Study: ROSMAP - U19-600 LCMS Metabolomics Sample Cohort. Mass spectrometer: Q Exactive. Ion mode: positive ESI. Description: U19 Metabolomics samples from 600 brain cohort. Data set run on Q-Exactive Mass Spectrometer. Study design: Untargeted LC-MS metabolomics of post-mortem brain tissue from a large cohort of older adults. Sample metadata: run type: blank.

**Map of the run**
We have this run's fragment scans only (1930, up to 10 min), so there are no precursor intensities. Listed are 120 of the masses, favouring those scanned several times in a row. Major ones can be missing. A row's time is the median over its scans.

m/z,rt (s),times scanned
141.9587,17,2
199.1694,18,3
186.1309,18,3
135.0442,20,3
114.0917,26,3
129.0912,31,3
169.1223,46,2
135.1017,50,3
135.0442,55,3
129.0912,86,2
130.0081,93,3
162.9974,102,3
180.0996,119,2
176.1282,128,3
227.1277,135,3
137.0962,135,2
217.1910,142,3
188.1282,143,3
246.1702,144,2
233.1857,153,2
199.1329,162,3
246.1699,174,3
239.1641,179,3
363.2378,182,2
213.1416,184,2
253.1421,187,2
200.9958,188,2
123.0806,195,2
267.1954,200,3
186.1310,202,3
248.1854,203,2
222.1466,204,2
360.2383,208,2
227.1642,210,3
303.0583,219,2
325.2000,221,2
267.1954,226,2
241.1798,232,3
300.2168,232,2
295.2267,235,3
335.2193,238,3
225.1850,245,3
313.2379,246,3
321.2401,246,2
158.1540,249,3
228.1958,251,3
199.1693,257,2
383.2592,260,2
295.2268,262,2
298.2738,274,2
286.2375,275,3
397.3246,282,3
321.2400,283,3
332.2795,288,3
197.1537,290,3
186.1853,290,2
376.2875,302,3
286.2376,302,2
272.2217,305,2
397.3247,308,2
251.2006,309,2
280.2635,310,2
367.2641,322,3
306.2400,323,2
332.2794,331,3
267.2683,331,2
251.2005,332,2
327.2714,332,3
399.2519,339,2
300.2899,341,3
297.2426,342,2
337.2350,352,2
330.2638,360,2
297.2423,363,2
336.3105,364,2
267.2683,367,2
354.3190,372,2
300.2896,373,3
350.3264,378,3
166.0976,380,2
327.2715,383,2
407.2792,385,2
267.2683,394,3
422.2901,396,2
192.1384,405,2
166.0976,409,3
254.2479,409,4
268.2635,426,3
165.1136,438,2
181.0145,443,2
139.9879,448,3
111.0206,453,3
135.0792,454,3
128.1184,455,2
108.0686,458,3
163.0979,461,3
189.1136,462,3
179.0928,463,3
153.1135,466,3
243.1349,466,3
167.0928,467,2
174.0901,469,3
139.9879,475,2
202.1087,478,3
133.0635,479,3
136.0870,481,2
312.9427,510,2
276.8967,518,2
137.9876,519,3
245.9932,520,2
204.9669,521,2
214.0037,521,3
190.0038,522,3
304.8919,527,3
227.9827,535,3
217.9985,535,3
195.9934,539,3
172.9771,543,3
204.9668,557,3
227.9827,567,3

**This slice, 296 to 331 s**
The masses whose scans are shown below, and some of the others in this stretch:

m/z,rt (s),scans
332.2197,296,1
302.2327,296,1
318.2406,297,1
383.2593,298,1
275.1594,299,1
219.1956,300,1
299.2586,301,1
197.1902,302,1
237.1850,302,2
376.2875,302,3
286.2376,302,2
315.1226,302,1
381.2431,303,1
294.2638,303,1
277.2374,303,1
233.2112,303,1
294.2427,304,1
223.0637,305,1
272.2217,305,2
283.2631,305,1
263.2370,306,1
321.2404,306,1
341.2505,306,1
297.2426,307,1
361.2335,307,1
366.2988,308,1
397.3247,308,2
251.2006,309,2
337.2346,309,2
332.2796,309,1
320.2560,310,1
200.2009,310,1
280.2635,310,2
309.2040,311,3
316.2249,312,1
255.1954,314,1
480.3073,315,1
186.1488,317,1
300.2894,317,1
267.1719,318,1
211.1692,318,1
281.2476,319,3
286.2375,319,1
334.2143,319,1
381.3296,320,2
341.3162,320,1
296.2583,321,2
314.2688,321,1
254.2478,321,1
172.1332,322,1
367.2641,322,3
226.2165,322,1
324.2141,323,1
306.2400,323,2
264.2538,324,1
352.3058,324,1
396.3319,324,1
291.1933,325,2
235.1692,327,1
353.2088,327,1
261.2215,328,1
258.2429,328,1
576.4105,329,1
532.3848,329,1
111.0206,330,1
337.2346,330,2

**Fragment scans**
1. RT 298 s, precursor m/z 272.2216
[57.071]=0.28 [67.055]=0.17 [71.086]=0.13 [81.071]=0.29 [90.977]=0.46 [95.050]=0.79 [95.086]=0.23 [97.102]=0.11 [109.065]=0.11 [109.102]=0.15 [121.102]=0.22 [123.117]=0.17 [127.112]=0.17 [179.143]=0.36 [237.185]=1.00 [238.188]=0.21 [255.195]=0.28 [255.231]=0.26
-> Best ion formula, uncertain: C15H30NO3+.
Peak assignments: m/z 255.195 C15H27O3+ (loss of NH3) | m/z 237.185 C15H25O2+ (loss of H2O + NH3) | m/z 179.143 C12H19O+ | m/z 127.112 C8H15O+ (loss of C7H15NO2) | m/z 123.117 C9H15+ (loss of C6H15NO3) | m/z 121.102 C9H13+ | m/z 109.102 C8H13+ (loss of C7H17NO3) | m/z 109.065 C7H9O+ | m/z 97.102 C7H13+ (loss of C8H17NO3) | m/z 95.086 C7H11+ (loss of C8H19NO3) | m/z 95.050 C6H7O+ | m/z 81.071 C6H9+ (loss of C9H21NO3) | m/z 71.086 C5H11+ | m/z 67.055 C5H7+ | m/z 57.071 C4H9+

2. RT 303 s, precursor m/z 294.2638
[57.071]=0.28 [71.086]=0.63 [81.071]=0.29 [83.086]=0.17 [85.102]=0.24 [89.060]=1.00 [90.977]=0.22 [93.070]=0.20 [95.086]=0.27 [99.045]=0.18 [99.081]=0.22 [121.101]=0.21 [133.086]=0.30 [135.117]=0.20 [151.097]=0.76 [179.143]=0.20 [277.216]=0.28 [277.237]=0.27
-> Likely formula C15H32O4 ([M+NH4]+, ion C15H36NO4+).
Ranked candidates for C15H32O4 [M+NH4]+: 2-[2-(2-nonoxyethoxy)ethoxy]ethanol, CCCCCCCCCOCCOCCOCCO: 0.22 | 2-[2-[2-(6-methyloctoxy)ethoxy]ethoxy]ethanol, CCC(C)CCCCCOCCOCCOCCO: 0.04 | not listed: 0.74
Peak assignments: m/z 277.237 C15H33O4+ (loss of NH3) | m/z 151.097 C6H15O4+ (loss of C9H21N) | m/z 135.117 C10H15+ | m/z 121.101 C9H13+ | m/z 99.081 C6H11O+ | m/z 99.045 C5H7O2+ | m/z 95.086 C7H11+ | m/z 93.070 C7H9+ | m/z 85.102 C6H13+ | m/z 83.086 C6H11+ | m/z 81.071 C6H9+ | m/z 71.086 C5H11+ | m/z 57.071 C4H9+

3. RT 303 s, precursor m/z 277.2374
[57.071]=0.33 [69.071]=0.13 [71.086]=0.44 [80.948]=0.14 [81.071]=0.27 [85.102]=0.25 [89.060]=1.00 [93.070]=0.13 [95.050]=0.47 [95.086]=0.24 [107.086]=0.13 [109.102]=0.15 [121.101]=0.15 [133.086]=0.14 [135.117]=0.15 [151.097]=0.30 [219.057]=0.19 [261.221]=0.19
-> Elutes with scan 2, and together they fit one molecule, C15H32O4, as [M+NH4]+ there and [M+H]+ here. So this ion is probably C15H33O4+.
Peak assignments: m/z 151.097 C6H15O4+ (loss of C9H18) | m/z 135.117 C10H15+ | m/z 121.101 C9H13+ | m/z 109.102 C8H13+ | m/z 107.086 C8H11+ | m/z 95.086 C7H11+ | m/z 95.050 C6H7O+ | m/z 93.070 C7H9+ | m/z 85.102 C6H13+ (loss of C9H20O4) | m/z 81.071 C6H9+ | m/z 71.086 C5H11+ | m/z 69.071 C5H9+ | m/z 57.071 C4H9+

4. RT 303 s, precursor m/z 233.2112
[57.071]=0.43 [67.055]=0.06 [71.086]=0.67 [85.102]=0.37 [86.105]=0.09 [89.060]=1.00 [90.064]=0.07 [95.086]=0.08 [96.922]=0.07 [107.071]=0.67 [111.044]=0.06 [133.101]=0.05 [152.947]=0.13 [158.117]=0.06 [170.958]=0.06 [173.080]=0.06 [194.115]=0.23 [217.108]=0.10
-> [M+H]+ of C13H28O3; best candidate, uncertain: 2-(2-nonoxyethoxy)ethanol, CCCCCCCCCOCCOCCO. Likely class: Organooxygen compounds.
Ranked candidates for C13H28O3 [M+H]+: 2-(2-nonoxyethoxy)ethanol, CCCCCCCCCOCCOCCO: 0.55 | 2-[2-(7-methyloctoxy)ethoxy]ethanol, CC(C)CCCCCCOCCOCCO: 0.04 | not listed: 0.41
Peak assignments: m/z 107.071 C4H11O3+ (loss of C9H18) | m/z 95.086 C7H11+ | m/z 85.102 C6H13+ (loss of C7H16O3) | m/z 71.086 C5H11+ (loss of C8H18O3) | m/z 67.055 C5H7+ | m/z 57.071 C4H9+ (loss of C9H20O3)

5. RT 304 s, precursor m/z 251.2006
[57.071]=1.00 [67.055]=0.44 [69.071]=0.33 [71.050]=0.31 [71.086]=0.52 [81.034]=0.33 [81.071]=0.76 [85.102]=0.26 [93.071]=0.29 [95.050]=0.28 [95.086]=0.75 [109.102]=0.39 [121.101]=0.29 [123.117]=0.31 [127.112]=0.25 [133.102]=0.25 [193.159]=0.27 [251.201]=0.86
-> The ion is C16H27O2+.
Peak assignments: m/z 251.201 C16H27O2+ (precursor) | m/z 193.159 C13H21O+ (loss of C3H6O) | m/z 133.102 C10H13+ (loss of C6H14O2) | m/z 127.112 C8H15O+ (loss of C8H12O) | m/z 123.117 C9H15+ (loss of C7H12O2) | m/z 121.101 C9H13+ (loss of C7H14O2) | m/z 109.102 C8H13+ (loss of C8H14O2) | m/z 95.086 C7H11+ (loss of C9H16O2) | m/z 95.050 C6H7O+ (loss of C10H20O) | m/z 93.071 C7H9+ (loss of C9H18O2) | m/z 85.102 C6H13+ (loss of C10H14O2) | m/z 81.071 C6H9+ (loss of C10H18O2) | m/z 81.034 C5H5O+ (loss of C11H22O) | m/z 71.086 C5H11+ (loss of C11H16O2) | m/z 71.050 C4H7O+ (loss of C12H20O) | m/z 69.071 C5H9+ (loss of C11H18O2) | m/z 67.055 C5H7+ (loss of C11H20O2) | m/z 57.071 C4H9+ (loss of C12H18O2)

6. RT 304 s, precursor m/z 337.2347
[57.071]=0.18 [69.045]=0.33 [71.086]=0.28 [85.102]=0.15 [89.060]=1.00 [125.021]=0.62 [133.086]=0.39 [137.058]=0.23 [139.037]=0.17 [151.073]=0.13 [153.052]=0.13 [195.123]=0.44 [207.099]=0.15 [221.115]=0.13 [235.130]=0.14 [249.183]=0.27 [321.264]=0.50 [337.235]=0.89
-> Best ion formula, uncertain: C18H34NaO4+. Another ion of the same compound would help confirm this.
Peak assignments: m/z 337.235 C18H34NaO4+ (precursor) | m/z 249.183 C14H26NaO2+ (loss of C4H8O2) | m/z 235.130 C12H20NaO3+ (loss of C6H14O) | m/z 221.115 C11H18NaO3+ (loss of C7H16O) | m/z 207.099 C10H16NaO3+ (loss of C8H18O) | m/z 153.052 C6H10NaO3+ (loss of C12H24O) | m/z 151.073 C7H12NaO2+ (loss of C11H22O2) | m/z 139.037 C5H8NaO3+ (loss of C13H26O) | m/z 137.058 C6H10NaO2+ | m/z 125.021 C4H6NaO3+ | m/z 85.102 C6H13+ | m/z 71.086 C5H11+ | m/z 57.071 C4H9+

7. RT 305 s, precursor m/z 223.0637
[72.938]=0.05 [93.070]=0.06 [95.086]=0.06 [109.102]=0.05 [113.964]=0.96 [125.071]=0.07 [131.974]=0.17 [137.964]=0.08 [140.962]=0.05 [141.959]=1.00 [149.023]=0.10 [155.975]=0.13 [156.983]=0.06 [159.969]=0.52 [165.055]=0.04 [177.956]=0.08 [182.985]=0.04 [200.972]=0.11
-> Reads as inorganic or metal-containing ion.

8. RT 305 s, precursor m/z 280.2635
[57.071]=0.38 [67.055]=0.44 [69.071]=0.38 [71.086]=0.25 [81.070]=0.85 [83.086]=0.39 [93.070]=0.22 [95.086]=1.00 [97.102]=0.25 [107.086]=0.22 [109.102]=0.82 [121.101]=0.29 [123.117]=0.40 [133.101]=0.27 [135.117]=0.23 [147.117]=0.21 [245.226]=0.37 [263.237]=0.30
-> The ion is C18H34NO+. Likely class: Fatty Acyls.
Peak assignments: m/z 263.237 C18H31O+ (loss of NH3) | m/z 245.226 C18H29+ (loss of H2O + NH3) | m/z 147.117 C11H15+ | m/z 135.117 C10H15+ (loss of C8H19NO) | m/z 133.101 C10H13+ | m/z 123.117 C9H15+ (loss of C9H19NO) | m/z 121.101 C9H13+ (loss of C9H21NO) | m/z 109.102 C8H13+ (loss of C10H21NO) | m/z 107.086 C8H11+ (loss of C10H23NO) | m/z 97.102 C7H13+ (loss of C11H21NO) | m/z 95.086 C7H11+ (loss of C11H23NO) | m/z 93.070 C7H9+ (loss of C11H25NO) | m/z 83.086 C6H11+ (loss of C12H23NO) | m/z 81.070 C6H9+ (loss of C12H25NO) | m/z 71.086 C5H11+ | m/z 69.071 C5H9+ | m/z 67.055 C5H7+ | m/z 57.071 C4H9+

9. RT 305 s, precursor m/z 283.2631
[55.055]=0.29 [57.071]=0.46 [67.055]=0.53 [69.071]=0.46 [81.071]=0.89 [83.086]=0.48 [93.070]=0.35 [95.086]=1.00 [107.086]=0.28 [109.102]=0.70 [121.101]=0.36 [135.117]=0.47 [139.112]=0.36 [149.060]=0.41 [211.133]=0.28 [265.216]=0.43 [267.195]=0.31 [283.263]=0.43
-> The ion is C18H35O2+.
Peak assignments: m/z 283.263 C18H35O2+ (precursor) | m/z 139.112 C9H15O+ (loss of C9H20O) | m/z 135.117 C10H15+ | m/z 121.101 C9H13+ | m/z 109.102 C8H13+ (loss of C10H22O2) | m/z 107.086 C8H11+ | m/z 95.086 C7H11+ (loss of C11H24O2) | m/z 93.070 C7H9+ | m/z 83.086 C6H11+ | m/z 81.071 C6H9+ | m/z 69.071 C5H9+ | m/z 67.055 C5H7+ | m/z 57.071 C4H9+ | m/z 55.055 C4H7+

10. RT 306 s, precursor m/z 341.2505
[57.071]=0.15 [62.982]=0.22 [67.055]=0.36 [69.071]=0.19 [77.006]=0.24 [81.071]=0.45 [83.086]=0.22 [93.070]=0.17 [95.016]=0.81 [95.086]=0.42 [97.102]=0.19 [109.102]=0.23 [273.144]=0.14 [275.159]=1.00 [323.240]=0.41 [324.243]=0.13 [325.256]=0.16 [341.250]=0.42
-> Precursor loses H2O to 323.240. By mass alone: 109.102 C8H13+, 97.102 C7H13+, 95.086 C7H11+, 93.070 C7H9+, 83.086 C6H11+, 81.071 C6H9+.

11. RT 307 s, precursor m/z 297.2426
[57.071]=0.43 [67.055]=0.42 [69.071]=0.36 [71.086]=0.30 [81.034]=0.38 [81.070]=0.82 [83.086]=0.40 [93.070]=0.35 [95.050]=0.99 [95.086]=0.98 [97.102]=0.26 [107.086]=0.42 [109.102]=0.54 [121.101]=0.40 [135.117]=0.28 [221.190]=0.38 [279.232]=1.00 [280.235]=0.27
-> The ion is C18H33O3+.
Peak assignments: m/z 279.232 C18H31O2+ (loss of H2O) | m/z 221.190 C15H25O+ (loss of C3H8O2) | m/z 135.117 C10H15+ (loss of C8H18O3) | m/z 121.101 C9H13+ (loss of C9H20O3) | m/z 109.102 C8H13+ (loss of C10H20O3) | m/z 107.086 C8H11+ (loss of C10H22O3) | m/z 97.102 C7H13+ | m/z 95.086 C7H11+ | m/z 95.050 C6H7O+ | m/z 93.070 C7H9+ | m/z 83.086 C6H11+ | m/z 81.070 C6H9+ | m/z 81.034 C5H5O+ | m/z 71.086 C5H11+ | m/z 69.071 C5H9+ | m/z 67.055 C5H7+ | m/z 57.071 C4H9+

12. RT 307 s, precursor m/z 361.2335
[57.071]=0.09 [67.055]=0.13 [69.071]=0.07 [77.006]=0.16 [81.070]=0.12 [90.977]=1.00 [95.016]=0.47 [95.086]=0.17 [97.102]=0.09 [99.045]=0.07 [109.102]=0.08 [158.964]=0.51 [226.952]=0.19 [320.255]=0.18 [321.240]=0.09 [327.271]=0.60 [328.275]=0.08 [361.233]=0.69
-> By mass alone: 109.102 C8H13+, 99.045 C5H7O2+, 97.102 C7H13+, 95.086 C7H11+, 81.070 C6H9+.

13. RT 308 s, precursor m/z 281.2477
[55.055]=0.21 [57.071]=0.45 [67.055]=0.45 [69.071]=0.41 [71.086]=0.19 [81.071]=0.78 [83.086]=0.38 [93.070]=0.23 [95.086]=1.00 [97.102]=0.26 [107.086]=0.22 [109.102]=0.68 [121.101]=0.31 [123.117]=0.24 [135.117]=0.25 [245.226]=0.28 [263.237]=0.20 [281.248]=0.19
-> The ion is C18H33O2+.
Peak assignments: m/z 281.248 C18H33O2+ (precursor) | m/z 263.237 C18H31O+ (loss of H2O) | m/z 245.226 C18H29+ (loss of 2 H2O) | m/z 135.117 C10H15+ (loss of C8H18O2) | m/z 123.117 C9H15+ (loss of C9H18O2) | m/z 121.101 C9H13+ (loss of C9H20O2) | m/z 109.102 C8H13+ (loss of C10H20O2) | m/z 107.086 C8H11+ (loss of C10H22O2) | m/z 97.102 C7H13+ (loss of C11H20O2) | m/z 95.086 C7H11+ (loss of C11H22O2) | m/z 93.070 C7H9+ (loss of C11H24O2) | m/z 83.086 C6H11+ (loss of C12H22O2) | m/z 81.071 C6H9+ | m/z 71.086 C5H11+ | m/z 69.071 C5H9+ | m/z 67.055 C5H7+ | m/z 57.071 C4H9+ | m/z 55.055 C4H7+

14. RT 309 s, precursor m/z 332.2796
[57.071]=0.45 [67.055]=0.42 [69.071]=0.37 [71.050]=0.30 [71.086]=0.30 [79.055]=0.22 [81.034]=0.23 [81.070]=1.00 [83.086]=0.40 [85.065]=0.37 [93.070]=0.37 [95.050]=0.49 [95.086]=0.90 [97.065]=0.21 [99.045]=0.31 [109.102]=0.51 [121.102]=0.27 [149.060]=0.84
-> Likely formula C18H34O4 ([M+NH4]+, ion C18H38NO4+).
Peak assignments: m/z 121.102 C9H13+ | m/z 109.102 C8H13+ | m/z 99.045 C5H7O2+ | m/z 97.065 C6H9O+ | m/z 95.086 C7H11+ | m/z 95.050 C6H7O+ | m/z 93.070 C7H9+ | m/z 85.065 C5H9O+ | m/z 83.086 C6H11+ | m/z 81.070 C6H9+ | m/z 81.034 C5H5O+ | m/z 79.055 C6H7+ | m/z 71.086 C5H11+ | m/z 71.050 C4H7O+ | m/z 69.071 C5H9+ | m/z 67.055 C5H7+ | m/z 57.071 C4H9+

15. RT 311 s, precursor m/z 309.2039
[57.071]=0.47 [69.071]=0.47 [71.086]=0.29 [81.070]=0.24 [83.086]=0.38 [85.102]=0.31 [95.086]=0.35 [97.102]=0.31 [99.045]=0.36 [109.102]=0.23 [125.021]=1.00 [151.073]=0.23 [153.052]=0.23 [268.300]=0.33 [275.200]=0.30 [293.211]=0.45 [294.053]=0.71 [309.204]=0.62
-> Best ion formula, uncertain: C16H30NaO4+.
Peak assignments: m/z 309.204 C16H30NaO4+ (precursor) | m/z 153.052 C6H10NaO3+ (loss of C10H20O) | m/z 151.073 C7H12NaO2+ (loss of C9H18O2) | m/z 125.021 C4H6NaO3+ (loss of C12H24O) | m/z 109.102 C8H13+ | m/z 99.045 C5H7O2+ | m/z 97.102 C7H13+ | m/z 95.086 C7H11+ | m/z 85.102 C6H13+ | m/z 83.086 C6H11+ | m/z 81.070 C6H9+ | m/z 71.086 C5H11+ | m/z 69.071 C5H9+ | m/z 57.071 C4H9+

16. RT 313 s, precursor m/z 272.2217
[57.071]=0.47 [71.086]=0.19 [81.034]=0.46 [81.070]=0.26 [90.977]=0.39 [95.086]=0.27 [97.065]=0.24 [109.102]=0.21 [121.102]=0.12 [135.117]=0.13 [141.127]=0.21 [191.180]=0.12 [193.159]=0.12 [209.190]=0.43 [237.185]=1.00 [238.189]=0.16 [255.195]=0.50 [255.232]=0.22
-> Likely formula C15H26O3 ([M+NH4]+, ion C15H30NO3+).
Peak assignments: m/z 237.185 C15H25O2+ (loss of H2O + NH3) | m/z 209.190 C14H25O+ (loss of CH5NO2) | m/z 193.159 C13H21O+ | m/z 191.180 C14H23+ | m/z 141.127 C9H17O+ (loss of C6H13NO2) | m/z 135.117 C10H15+ | m/z 121.102 C9H13+ | m/z 109.102 C8H13+ (loss of C7H17NO3) | m/z 97.065 C6H9O+ (loss of C9H21NO2) | m/z 95.086 C7H11+ (loss of C8H19NO3) | m/z 81.070 C6H9+ (loss of C9H21NO3) | m/z 81.034 C5H5O+ | m/z 71.086 C5H11+ | m/z 57.071 C4H9+

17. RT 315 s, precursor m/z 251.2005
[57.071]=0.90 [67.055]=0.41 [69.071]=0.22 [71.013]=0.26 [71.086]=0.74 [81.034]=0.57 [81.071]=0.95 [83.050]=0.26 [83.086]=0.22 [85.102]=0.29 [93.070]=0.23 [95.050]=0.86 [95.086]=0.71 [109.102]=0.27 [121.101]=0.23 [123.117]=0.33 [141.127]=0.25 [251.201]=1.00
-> The ion is C16H27O2+.
Peak assignments: m/z 251.201 C16H27O2+ (precursor) | m/z 141.127 C9H17O+ (loss of C7H10O) | m/z 123.117 C9H15+ (loss of C7H12O2) | m/z 121.101 C9H13+ (loss of C7H14O2) | m/z 109.102 C8H13+ (loss of C8H14O2) | m/z 95.086 C7H11+ (loss of C9H16O2) | m/z 95.050 C6H7O+ (loss of C10H20O) | m/z 93.070 C7H9+ (loss of C9H18O2) | m/z 85.102 C6H13+ (loss of C10H14O2) | m/z 83.086 C6H11+ (loss of C10H16O2) | m/z 83.050 C5H7O+ (loss of C11H20O) | m/z 81.071 C6H9+ (loss of C10H18O2) | m/z 81.034 C5H5O+ (loss of C11H22O) | m/z 71.086 C5H11+ (loss of C11H16O2) | m/z 71.013 C3H3O2+ (loss of C13H24) | m/z 69.071 C5H9+ (loss of C11H18O2) | m/z 67.055 C5H7+ (loss of C11H20O2) | m/z 57.071 C4H9+ (loss of C12H18O2)

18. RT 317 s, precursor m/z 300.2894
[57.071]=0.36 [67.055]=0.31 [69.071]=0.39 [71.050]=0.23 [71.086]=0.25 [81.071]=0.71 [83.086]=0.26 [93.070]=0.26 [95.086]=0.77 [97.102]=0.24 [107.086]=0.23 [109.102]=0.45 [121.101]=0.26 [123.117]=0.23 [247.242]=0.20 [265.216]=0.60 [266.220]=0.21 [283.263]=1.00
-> Likely formula C18H34O2 ([M+NH4]+, ion C18H38NO2+).
Peak assignments: m/z 283.263 C18H35O2+ (loss of NH3) | m/z 247.242 C18H31+ (loss of 2 H2O + NH3) | m/z 123.117 C9H15+ | m/z 121.101 C9H13+ | m/z 109.102 C8H13+ | m/z 107.086 C8H11+ | m/z 97.102 C7H13+ | m/z 95.086 C7H11+ | m/z 93.070 C7H9+ | m/z 83.086 C6H11+ | m/z 81.071 C6H9+ | m/z 71.086 C5H11+ | m/z 71.050 C4H7O+ | m/z 69.071 C5H9+ | m/z 67.055 C5H7+ | m/z 57.071 C4H9+

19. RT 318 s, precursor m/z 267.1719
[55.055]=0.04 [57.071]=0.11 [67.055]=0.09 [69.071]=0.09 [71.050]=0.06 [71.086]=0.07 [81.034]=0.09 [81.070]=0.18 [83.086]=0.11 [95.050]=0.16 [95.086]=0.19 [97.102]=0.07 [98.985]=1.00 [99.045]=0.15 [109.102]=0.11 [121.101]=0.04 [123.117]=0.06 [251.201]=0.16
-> Likely formula C12H27O4P ([M+H]+, ion C12H28O4P+).
Ranked candidates for C12H27O4P [M+H]+: Tributyl phosphate, CCCCOP(=O)(OCCCC)OCCCC: 0.06 | Triisobutyl phosphate, CC(C)COP(=O)(OCC(C)C)OCC(C)C: 0.04 | not listed: 0.90
Peak assignments: m/z 123.117 C9H15+ | m/z 121.101 C9H13+ | m/z 109.102 C8H13+ | m/z 98.985 H4O4P+ (loss of C12H24) | m/z 97.102 C7H13+ | m/z 95.086 C7H11+ | m/z 95.050 C6H7O+ | m/z 83.086 C6H11+ | m/z 81.070 C6H9+ | m/z 81.034 C5H5O+ | m/z 71.086 C5H11+ (loss of C7H17O4P) | m/z 71.050 C4H7O+ | m/z 69.071 C5H9+ | m/z 67.055 C5H7+ | m/z 57.071 C4H9+ | m/z 55.055 C4H7+

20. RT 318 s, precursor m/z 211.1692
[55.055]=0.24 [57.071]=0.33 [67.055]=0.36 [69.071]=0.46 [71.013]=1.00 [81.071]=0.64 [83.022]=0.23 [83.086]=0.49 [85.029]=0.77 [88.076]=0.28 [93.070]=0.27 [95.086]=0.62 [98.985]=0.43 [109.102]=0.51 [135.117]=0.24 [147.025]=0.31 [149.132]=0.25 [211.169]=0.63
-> The ion is C13H23O2+.
Peak assignments: m/z 211.169 C13H23O2+ (precursor) | m/z 149.132 C11H17+ (loss of C2H6O2) | m/z 135.117 C10H15+ (loss of C3H8O2) | m/z 109.102 C8H13+ (loss of C5H10O2) | m/z 95.086 C7H11+ (loss of C6H12O2) | m/z 93.070 C7H9+ (loss of C6H14O2) | m/z 85.029 C4H5O2+ (loss of C9H18) | m/z 83.086 C6H11+ (loss of C7H12O2) | m/z 81.071 C6H9+ (loss of C7H14O2) | m/z 71.013 C3H3O2+ (loss of C10H20) | m/z 69.071 C5H9+ (loss of C8H14O2) | m/z 67.055 C5H7+ (loss of C8H16O2) | m/z 57.071 C4H9+ (loss of C9H14O2) | m/z 55.055 C4H7+ (loss of C9H16O2)

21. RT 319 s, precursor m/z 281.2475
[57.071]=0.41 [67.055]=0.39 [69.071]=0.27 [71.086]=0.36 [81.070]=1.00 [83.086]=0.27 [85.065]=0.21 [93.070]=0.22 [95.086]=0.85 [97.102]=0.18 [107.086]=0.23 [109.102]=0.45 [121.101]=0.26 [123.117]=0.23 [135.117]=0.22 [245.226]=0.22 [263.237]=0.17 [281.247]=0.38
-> The ion is C18H33O2+.
Peak assignments: m/z 281.247 C18H33O2+ (precursor) | m/z 263.237 C18H31O+ (loss of H2O) | m/z 245.226 C18H29+ (loss of 2 H2O) | m/z 135.117 C10H15+ (loss of C8H18O2) | m/z 123.117 C9H15+ (loss of C9H18O2) | m/z 121.101 C9H13+ (loss of C9H20O2) | m/z 109.102 C8H13+ (loss of C10H20O2) | m/z 107.086 C8H11+ (loss of C10H22O2) | m/z 97.102 C7H13+ (loss of C11H20O2) | m/z 95.086 C7H11+ (loss of C11H22O2) | m/z 93.070 C7H9+ (loss of C11H24O2) | m/z 85.065 C5H9O+ (loss of C13H24O) | m/z 83.086 C6H11+ (loss of C12H22O2) | m/z 81.070 C6H9+ | m/z 71.086 C5H11+ | m/z 69.071 C5H9+ | m/z 67.055 C5H7+ | m/z 57.071 C4H9+

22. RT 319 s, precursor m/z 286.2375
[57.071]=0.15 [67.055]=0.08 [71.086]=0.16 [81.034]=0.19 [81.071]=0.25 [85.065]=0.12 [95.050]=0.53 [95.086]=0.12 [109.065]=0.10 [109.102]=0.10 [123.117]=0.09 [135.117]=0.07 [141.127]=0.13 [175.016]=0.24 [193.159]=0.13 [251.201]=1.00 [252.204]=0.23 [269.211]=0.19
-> Likely formula C16H28O3 ([M+NH4]+, ion C16H32NO3+).
Peak assignments: m/z 269.211 C16H29O3+ (loss of NH3) | m/z 251.201 C16H27O2+ (loss of H2O + NH3) | m/z 193.159 C13H21O+ | m/z 141.127 C9H17O+ (loss of C7H15NO2) | m/z 135.117 C10H15+ | m/z 123.117 C9H15+ (loss of C7H17NO3) | m/z 109.102 C8H13+ (loss of C8H19NO3) | m/z 109.065 C7H9O+ | m/z 95.086 C7H11+ (loss of C9H21NO3) | m/z 95.050 C6H7O+ | m/z 85.065 C5H9O+ | m/z 81.071 C6H9+ | m/z 81.034 C5H5O+ | m/z 71.086 C5H11+ | m/z 67.055 C5H7+ | m/z 57.071 C4H9+

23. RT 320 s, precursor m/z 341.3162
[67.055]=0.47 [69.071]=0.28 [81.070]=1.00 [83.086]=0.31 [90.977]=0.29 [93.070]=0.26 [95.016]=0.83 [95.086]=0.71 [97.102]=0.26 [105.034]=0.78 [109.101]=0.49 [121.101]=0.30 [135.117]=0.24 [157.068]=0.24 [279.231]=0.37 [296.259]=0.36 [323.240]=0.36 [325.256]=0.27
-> The ion is C20H41N2O2+. Another ion of the same compound would help confirm this.
Peak assignments: m/z 296.259 C18H34NO2+ (loss of C2H7N) | m/z 135.117 C10H15+ | m/z 121.101 C9H13+ | m/z 109.101 C8H13+ | m/z 105.034 C7H5O+ | m/z 97.102 C7H13+ | m/z 95.086 C7H11+ | m/z 93.070 C7H9+ | m/z 83.086 C6H11+ | m/z 81.070 C6H9+ | m/z 69.071 C5H9+ | m/z 67.055 C5H7+

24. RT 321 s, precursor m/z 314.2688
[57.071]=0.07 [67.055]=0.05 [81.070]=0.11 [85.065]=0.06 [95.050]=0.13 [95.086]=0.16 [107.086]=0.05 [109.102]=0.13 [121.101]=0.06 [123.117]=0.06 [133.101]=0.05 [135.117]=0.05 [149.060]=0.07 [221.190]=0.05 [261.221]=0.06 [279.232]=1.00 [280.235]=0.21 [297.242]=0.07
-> Likely formula C18H32O3 ([M+NH4]+, ion C18H36NO3+).
Peak assignments: m/z 279.232 C18H31O2+ (loss of H2O + NH3) | m/z 261.221 C18H29O+ (loss of 2 H2O + NH3) | m/z 221.190 C15H25O+ | m/z 135.117 C10H15+ | m/z 133.101 C10H13+ | m/z 123.117 C9H15+ (loss of C9H21NO3) | m/z 121.101 C9H13+ | m/z 109.102 C8H13+ | m/z 107.086 C8H11+ | m/z 95.086 C7H11+ | m/z 95.050 C6H7O+ | m/z 85.065 C5H9O+ | m/z 81.070 C6H9+ | m/z 67.055 C5H7+ | m/z 57.071 C4H9+

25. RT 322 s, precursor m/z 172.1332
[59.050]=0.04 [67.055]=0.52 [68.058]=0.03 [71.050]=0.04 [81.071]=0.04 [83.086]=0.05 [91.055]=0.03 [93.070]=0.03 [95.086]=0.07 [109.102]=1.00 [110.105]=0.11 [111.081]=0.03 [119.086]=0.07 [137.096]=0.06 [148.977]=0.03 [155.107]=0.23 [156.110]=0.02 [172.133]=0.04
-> Likely formula C9H14O2 ([M+NH4]+, ion C9H18NO2+).
Peak assignments: m/z 172.133 C9H18NO2+ (precursor) | m/z 155.107 C9H15O2+ (loss of NH3) | m/z 137.096 C9H13O+ (loss of H2O + NH3) | m/z 119.086 C9H11+ (loss of 2 H2O + NH3) | m/z 109.102 C8H13+ (loss of CH5NO2) | m/z 95.086 C7H11+ (loss of C2H7NO2) | m/z 83.086 C6H11+ (loss of C3H7NO2) | m/z 67.055 C5H7+ (loss of C4H11NO2)

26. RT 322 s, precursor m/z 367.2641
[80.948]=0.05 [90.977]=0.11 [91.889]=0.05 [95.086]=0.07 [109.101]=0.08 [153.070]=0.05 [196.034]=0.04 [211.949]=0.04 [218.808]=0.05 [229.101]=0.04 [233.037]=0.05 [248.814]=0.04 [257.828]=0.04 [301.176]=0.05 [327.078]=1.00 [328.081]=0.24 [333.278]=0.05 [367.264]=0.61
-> By mass alone: 109.101 C8H13+, 95.086 C7H11+.

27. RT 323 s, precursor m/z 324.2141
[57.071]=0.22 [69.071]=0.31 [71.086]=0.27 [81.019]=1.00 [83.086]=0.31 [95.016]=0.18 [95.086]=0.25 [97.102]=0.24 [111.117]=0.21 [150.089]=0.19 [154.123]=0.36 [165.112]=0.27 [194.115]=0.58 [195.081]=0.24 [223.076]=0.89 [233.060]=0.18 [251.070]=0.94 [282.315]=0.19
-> By mass alone: 165.112 C7H17O4+, 111.117 C8H15+, 97.102 C7H13+, 95.086 C7H11+, 83.086 C6H11+.

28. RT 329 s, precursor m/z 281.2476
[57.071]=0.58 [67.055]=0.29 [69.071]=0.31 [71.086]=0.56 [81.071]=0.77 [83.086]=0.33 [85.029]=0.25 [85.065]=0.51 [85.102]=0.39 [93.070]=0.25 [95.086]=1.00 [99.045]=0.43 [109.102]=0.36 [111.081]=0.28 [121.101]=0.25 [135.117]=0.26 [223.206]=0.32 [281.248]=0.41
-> The ion is C18H33O2+.
Peak assignments: m/z 281.248 C18H33O2+ (precursor) | m/z 223.206 C15H27O+ (loss of C3H6O) | m/z 135.117 C10H15+ (loss of C8H18O2) | m/z 121.101 C9H13+ (loss of C9H20O2) | m/z 111.081 C7H11O+ (loss of C11H22O) | m/z 109.102 C8H13+ (loss of C10H20O2) | m/z 99.045 C5H7O2+ (loss of C13H26) | m/z 95.086 C7H11+ (loss of C11H22O2) | m/z 93.070 C7H9+ (loss of C11H24O2) | m/z 85.102 C6H13+ (loss of C12H20O2) | m/z 85.065 C5H9O+ (loss of C13H24O) | m/z 85.029 C4H5O2+ (loss of C14H28) | m/z 83.086 C6H11+ (loss of C12H22O2) | m/z 81.071 C6H9+ | m/z 71.086 C5H11+ | m/z 69.071 C5H9+ | m/z 67.055 C5H7+ | m/z 57.071 C4H9+

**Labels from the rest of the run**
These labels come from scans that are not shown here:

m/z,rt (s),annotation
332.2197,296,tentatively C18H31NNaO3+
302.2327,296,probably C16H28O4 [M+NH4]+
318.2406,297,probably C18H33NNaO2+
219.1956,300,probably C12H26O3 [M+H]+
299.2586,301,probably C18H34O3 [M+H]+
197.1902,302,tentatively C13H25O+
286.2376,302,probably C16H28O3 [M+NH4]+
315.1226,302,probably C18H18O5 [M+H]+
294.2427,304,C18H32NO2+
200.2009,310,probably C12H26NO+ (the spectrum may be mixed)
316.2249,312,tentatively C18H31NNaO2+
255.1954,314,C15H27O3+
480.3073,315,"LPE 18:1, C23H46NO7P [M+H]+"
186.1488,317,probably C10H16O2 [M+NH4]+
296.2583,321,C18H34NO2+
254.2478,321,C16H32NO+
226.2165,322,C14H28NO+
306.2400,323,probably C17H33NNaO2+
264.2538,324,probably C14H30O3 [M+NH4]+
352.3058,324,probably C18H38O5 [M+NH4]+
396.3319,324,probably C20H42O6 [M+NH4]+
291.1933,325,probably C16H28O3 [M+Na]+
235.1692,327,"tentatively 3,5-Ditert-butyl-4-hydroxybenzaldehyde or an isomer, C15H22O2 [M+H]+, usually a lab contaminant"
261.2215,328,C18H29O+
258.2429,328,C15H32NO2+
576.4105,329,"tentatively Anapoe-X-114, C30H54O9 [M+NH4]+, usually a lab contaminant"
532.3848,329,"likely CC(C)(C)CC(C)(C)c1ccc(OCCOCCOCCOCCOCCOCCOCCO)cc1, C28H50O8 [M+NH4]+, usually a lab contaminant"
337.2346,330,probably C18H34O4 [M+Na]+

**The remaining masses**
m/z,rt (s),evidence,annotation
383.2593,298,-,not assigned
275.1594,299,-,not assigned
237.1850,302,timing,probably [M+H-H2O]+ of the molecule that gives 272.2217 (C15H26O3)
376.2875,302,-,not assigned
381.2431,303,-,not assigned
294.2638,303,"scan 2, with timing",probably [M+NH4]+ of the molecule that gives 277.2374 (C15H32O4)
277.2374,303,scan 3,probably C15H32O4 [M+H]+
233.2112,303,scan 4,"tentatively 2-(2-nonoxyethoxy)ethanol, C13H28O3 [M+H]+, usually a lab contaminant"
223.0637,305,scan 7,probably an inorganic or metal-containing ion
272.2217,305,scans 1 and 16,probably C15H26O3 [M+NH4]+
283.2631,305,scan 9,C18H35O2+
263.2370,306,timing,probably [M+H-2H2O]+ of the molecule that gives 299.2586 (C18H34O3)
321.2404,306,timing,probably [M+Na]+ of the molecule that gives 299.2586 (C18H34O3)
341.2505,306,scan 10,not assigned
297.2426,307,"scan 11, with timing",probably [M+H-H2O]+ of the molecule that gives 332.2796 (C18H34O4)
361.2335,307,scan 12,not assigned
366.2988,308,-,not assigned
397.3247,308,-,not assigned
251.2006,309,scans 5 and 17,C16H27O2+
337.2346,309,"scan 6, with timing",probably [M+Na]+ of the molecule that gives 332.2796 (C18H34O4)
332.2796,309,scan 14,probably C18H34O4 [M+NH4]+
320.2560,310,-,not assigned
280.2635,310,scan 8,C18H34NO+
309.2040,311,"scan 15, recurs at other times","tentatively C16H30NaO4+ (perhaps background, or a peak's tail)"
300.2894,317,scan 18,probably C18H34O2 [M+NH4]+
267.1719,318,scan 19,probably C12H27O4P [M+H]+
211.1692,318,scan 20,C13H23O2+
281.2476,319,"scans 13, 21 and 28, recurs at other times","C18H33O2+ (perhaps background, or a peak's tail)"
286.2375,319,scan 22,probably C16H28O3 [M+NH4]+
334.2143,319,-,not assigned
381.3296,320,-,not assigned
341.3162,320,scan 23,probably C20H41N2O2+
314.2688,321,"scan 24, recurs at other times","probably C18H32O3 [M+NH4]+ (perhaps background, or a peak's tail)"
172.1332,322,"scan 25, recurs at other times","probably C9H14O2 [M+NH4]+ (perhaps background, or a peak's tail)"
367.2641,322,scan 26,not assigned
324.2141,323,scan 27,not assigned
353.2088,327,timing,probably [M+K]+ of the molecule that gives 337.2346 (C18H34O4)
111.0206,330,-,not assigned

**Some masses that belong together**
- At 301 s, 3 masses probably come from one molecule, C18H34O3: 299.2586 [M+H]+, 321.2404 [M+Na]+ and 263.2370 [M+H-2H2O]+.
- At 303 s, 2 masses probably come from one molecule, C15H32O4: 277.2374 [M+H]+ and 294.2638 [M+NH4]+.
- At 305 s, 2 masses probably come from one molecule, C15H26O3: 272.2217 [M+NH4]+ and 237.1850 [M+H-H2O]+.
- At 309 s, 3 masses probably come from one molecule, C18H34O4: 332.2796 [M+NH4]+, 337.2346 [M+Na]+ and 297.2426 [M+H-H2O]+.
- At 330 s, 2 masses probably come from one molecule, C18H34O4: 337.2346 [M+Na]+ and 353.2088 [M+K]+.